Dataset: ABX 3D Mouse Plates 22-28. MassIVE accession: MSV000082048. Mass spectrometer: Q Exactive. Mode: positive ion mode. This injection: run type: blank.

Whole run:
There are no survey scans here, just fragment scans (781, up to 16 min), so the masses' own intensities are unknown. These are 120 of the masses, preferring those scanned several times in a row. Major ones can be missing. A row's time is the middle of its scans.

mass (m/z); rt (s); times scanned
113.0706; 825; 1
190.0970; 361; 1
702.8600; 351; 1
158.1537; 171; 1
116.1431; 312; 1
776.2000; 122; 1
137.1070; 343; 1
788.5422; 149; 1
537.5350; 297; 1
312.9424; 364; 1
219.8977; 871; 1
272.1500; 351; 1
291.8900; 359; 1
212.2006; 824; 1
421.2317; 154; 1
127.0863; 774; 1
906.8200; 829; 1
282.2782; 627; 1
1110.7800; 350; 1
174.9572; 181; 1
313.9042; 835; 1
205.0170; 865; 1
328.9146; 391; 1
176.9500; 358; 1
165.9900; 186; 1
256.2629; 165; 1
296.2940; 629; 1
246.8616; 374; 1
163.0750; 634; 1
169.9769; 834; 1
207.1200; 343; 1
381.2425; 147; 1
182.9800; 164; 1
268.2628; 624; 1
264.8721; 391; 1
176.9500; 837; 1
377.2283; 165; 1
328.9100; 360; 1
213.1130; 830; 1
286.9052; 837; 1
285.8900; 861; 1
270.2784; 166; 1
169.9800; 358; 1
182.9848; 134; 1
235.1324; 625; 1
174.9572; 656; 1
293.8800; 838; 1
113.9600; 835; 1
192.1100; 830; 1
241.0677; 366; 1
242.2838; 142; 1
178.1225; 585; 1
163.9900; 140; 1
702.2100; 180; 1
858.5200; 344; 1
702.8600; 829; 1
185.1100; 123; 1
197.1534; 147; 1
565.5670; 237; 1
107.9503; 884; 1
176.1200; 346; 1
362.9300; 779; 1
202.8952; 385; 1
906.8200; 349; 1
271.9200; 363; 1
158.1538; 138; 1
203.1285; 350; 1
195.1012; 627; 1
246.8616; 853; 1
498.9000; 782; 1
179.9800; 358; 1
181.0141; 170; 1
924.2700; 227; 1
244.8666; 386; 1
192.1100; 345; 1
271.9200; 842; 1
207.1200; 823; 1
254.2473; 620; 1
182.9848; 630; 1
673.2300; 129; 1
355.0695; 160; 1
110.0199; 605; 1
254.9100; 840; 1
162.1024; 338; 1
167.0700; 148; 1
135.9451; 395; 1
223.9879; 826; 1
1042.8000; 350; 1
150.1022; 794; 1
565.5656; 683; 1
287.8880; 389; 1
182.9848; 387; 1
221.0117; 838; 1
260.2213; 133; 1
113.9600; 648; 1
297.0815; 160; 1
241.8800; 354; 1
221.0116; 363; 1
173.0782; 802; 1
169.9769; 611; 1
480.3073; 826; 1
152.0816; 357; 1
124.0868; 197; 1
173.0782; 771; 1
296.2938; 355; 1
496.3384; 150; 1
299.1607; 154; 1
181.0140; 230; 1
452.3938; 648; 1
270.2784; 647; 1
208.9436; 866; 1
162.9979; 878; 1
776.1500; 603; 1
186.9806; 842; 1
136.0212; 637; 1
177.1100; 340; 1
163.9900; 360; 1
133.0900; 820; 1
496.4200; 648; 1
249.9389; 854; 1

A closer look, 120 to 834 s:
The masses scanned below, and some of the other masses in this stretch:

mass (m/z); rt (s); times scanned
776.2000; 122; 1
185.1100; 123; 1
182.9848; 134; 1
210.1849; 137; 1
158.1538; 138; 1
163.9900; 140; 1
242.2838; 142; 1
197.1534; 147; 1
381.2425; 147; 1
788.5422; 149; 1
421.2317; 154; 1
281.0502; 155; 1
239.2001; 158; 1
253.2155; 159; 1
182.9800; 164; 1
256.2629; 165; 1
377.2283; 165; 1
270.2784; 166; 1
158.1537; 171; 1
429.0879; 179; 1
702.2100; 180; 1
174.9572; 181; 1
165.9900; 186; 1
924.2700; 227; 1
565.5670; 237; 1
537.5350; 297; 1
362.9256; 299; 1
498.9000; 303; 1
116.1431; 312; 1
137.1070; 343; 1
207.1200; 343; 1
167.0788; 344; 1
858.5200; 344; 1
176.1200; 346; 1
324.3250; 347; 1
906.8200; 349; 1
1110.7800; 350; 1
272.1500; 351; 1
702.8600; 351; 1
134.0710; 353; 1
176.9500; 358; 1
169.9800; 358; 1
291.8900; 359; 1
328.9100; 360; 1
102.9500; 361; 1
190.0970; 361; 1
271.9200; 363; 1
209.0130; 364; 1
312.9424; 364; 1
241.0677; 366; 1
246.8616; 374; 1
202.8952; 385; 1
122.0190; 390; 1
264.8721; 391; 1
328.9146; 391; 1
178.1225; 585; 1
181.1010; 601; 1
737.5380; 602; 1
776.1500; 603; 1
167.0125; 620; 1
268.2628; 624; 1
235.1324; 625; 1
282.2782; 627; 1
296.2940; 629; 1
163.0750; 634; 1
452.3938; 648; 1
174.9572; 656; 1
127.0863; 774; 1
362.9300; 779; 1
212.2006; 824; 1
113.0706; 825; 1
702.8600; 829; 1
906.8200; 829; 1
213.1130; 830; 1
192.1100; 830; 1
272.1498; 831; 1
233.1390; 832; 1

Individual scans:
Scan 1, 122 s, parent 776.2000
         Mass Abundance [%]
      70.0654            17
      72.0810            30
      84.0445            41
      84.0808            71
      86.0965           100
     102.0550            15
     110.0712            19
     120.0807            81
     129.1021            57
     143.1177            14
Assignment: Unassigned.

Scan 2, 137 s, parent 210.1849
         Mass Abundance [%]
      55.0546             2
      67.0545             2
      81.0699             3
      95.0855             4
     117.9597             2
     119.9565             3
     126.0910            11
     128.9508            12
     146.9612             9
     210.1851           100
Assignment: Composition C13H24NO+; not identified further. This ion alone may not settle the call.

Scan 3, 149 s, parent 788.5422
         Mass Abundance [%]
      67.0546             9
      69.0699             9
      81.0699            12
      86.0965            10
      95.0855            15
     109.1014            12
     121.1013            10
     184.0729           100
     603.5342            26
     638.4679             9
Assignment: Likely the lipid PS 36:2 (C42H78NO10P, [M+H]+). Estimated probability 0.80.

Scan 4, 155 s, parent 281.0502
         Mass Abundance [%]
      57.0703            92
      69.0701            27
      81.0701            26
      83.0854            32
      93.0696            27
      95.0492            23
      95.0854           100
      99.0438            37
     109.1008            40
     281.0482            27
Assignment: No confident match or formula.

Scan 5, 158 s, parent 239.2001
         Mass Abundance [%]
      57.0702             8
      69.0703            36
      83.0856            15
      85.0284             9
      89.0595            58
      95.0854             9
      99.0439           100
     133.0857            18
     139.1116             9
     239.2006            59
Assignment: Composition C15H27O2+; not identified further. Estimated probability 1.00.

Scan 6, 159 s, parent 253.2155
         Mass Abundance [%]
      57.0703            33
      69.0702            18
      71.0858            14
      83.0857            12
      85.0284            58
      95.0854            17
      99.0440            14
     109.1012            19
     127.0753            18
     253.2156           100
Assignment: Composition C16H29O2+; not identified further. Estimated probability 1.00.

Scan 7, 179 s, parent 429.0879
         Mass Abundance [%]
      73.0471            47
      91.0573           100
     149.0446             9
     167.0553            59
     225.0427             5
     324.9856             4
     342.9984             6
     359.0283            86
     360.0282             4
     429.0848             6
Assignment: Reads as siloxane background ion. Estimated probability 0.95.

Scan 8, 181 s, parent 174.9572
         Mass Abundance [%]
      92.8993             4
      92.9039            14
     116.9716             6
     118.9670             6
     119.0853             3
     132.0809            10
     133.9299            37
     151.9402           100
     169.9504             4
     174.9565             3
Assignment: Reads as inorganic or metal-containing ion. Estimated probability 0.80.

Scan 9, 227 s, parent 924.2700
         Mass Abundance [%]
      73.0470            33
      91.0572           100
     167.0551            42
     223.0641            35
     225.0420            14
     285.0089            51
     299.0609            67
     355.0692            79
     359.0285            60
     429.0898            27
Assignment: Reads as siloxane background ion. Estimated probability 0.95.

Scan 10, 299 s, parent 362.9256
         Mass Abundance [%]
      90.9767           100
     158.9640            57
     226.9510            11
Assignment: Reads as salt cluster ion. Estimated probability 0.94.

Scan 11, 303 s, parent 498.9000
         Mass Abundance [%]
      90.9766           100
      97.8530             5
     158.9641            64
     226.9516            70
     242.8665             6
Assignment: Reads as salt cluster ion. Estimated probability 0.96.

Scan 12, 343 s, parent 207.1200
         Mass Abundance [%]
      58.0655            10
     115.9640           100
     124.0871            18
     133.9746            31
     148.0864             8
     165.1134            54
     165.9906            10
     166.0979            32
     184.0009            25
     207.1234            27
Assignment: No confident match or formula.

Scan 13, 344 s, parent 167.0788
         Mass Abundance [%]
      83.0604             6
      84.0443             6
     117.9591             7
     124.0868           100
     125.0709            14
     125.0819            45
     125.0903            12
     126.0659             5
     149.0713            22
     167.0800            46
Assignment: Unassigned.

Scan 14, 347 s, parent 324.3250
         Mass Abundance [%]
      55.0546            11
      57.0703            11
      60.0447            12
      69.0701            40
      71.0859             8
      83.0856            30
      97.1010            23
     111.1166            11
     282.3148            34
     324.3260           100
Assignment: Composition C21H42NO+; not identified further. Estimated probability 1.00.

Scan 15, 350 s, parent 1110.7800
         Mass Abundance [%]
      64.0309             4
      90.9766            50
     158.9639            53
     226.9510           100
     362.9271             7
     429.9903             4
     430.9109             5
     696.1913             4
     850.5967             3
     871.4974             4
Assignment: Reads as salt cluster ion (C16H12O28F6Na15+). Estimated probability 0.89.

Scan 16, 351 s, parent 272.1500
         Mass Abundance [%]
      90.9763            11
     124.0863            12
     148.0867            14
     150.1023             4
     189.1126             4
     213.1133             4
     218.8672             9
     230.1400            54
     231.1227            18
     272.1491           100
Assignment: Composition C14H18N5O+; not identified further. This ion alone may not settle the call. Estimated probability 0.93.

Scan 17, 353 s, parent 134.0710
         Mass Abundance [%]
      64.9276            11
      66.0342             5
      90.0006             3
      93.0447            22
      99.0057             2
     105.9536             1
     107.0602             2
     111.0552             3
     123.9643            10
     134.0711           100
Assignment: Composition C7H8N3+; not identified further. Estimated probability 1.00.

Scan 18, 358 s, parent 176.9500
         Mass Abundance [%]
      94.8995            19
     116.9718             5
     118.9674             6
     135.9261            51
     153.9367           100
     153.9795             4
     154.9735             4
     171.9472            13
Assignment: Reads as inorganic or metal-containing ion. Estimated probability 0.80.

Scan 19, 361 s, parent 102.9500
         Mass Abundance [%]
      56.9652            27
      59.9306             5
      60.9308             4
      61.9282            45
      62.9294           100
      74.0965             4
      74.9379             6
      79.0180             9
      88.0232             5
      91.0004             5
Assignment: Reads as inorganic or metal-containing ion. Estimated probability 0.80.

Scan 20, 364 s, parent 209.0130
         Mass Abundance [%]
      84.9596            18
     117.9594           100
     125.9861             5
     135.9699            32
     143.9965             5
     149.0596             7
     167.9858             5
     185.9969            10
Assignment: Reads as inorganic or metal-containing ion. Estimated probability 0.80.

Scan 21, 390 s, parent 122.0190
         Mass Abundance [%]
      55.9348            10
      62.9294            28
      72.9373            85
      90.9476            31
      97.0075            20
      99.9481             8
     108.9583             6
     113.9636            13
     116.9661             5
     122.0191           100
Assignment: Reads as inorganic or metal-containing ion. Estimated probability 0.80.

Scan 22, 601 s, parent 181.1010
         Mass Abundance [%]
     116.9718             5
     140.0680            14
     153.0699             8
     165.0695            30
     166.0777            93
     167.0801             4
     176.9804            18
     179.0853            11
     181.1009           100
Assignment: Best ion formula, uncertain: C14H13+. Estimated probability 0.63.

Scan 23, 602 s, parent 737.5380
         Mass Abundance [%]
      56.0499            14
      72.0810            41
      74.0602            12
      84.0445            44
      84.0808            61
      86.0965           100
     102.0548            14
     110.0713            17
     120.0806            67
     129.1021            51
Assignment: Unknown.

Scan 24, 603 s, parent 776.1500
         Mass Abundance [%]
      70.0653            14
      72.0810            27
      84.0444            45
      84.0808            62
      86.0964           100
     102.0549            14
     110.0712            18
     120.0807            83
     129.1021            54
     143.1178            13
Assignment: Unknown.

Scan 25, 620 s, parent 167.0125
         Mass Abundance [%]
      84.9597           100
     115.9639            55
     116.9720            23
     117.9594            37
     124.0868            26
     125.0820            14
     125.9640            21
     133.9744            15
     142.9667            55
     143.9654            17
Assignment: Reads as inorganic or metal-containing ion. Estimated probability 0.80.

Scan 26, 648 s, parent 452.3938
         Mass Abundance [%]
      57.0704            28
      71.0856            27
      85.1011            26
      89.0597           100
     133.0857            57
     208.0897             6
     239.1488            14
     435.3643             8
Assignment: C24H54NO6+; most likely C24H50O6 as [M+NH4]+. No structure assigned. Estimated probability 0.97. Likely class: Organooxygen compounds.
Structure candidates for C24H50O6 [M+NH4]+, most likely first:
  CCCCCCCCCCCCCCOCCOCCOCCOCCOCCO: 54%
  not listed: 46%

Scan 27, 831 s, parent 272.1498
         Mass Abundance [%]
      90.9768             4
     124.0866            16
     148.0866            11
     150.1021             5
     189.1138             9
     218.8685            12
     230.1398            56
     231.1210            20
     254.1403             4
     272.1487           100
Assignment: Composition C14H18N5O+; not identified further. This ion alone may not settle the call. Estimated probability 0.90.

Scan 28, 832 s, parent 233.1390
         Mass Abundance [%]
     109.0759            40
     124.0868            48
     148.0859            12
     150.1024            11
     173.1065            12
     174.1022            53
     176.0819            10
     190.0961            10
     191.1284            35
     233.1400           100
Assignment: Best ion formula, uncertain: C12H17N4O+. Estimated probability 0.78.

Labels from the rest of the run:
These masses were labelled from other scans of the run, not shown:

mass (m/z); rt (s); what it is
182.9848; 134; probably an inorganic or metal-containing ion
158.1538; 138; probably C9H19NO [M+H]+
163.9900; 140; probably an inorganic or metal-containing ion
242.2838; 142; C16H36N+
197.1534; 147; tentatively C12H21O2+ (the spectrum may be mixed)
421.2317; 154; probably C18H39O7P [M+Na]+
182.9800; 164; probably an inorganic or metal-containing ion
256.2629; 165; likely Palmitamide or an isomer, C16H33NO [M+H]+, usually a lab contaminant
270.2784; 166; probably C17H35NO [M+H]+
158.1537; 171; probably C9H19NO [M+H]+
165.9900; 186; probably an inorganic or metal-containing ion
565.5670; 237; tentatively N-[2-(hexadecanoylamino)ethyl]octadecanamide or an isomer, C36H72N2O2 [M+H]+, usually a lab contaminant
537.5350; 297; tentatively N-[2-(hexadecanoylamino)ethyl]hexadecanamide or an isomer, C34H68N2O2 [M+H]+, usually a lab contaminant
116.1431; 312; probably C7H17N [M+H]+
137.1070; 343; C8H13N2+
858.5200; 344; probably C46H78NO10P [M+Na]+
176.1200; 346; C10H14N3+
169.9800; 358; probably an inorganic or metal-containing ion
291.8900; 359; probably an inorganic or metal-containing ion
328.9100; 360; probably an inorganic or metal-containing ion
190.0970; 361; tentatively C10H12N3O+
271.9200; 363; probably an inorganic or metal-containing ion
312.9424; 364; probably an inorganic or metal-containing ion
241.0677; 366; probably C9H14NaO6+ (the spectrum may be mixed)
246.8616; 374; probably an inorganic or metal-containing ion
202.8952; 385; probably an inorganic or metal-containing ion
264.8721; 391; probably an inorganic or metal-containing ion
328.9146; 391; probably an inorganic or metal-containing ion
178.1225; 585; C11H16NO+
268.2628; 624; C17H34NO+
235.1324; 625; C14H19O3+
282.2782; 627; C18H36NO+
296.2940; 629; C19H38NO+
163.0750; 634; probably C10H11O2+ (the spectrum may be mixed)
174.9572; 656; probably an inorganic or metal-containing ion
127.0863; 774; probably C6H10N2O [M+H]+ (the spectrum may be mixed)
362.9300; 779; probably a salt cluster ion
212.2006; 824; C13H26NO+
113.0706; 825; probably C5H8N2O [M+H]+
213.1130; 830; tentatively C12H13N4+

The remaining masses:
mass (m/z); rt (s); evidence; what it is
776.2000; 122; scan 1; unlabelled
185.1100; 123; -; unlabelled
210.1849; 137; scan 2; probably C13H24NO+
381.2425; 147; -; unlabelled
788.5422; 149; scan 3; likely PS 36:2, C42H78NO10P [M+H]+
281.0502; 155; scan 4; unlabelled
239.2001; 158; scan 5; C15H27O2+
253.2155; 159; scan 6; C16H29O2+
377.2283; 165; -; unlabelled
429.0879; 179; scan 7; probably a siloxane background ion
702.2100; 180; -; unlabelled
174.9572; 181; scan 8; probably an inorganic or metal-containing ion
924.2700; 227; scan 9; probably a siloxane background ion
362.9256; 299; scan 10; probably a salt cluster ion
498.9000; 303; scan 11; probably a salt cluster ion
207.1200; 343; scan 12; unlabelled
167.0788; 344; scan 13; unlabelled
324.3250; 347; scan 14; C21H42NO+
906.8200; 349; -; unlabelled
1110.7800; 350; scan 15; probably a salt cluster ion
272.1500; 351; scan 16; probably C14H18N5O+
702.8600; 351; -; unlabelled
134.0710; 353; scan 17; C7H8N3+
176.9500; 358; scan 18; probably an inorganic or metal-containing ion
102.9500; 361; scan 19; probably an inorganic or metal-containing ion
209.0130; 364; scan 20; probably an inorganic or metal-containing ion
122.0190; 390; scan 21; probably an inorganic or metal-containing ion
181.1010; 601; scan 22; tentatively C14H13+
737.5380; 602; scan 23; unlabelled
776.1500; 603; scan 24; unlabelled
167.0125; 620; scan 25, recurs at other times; probably an inorganic or metal-containing ion (perhaps background, or a peak's tail)
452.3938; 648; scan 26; probably C24H50O6 [M+NH4]+
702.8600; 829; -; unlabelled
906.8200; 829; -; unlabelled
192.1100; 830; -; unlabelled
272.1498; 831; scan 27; probably C14H18N5O+
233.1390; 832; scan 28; tentatively C12H17N4O+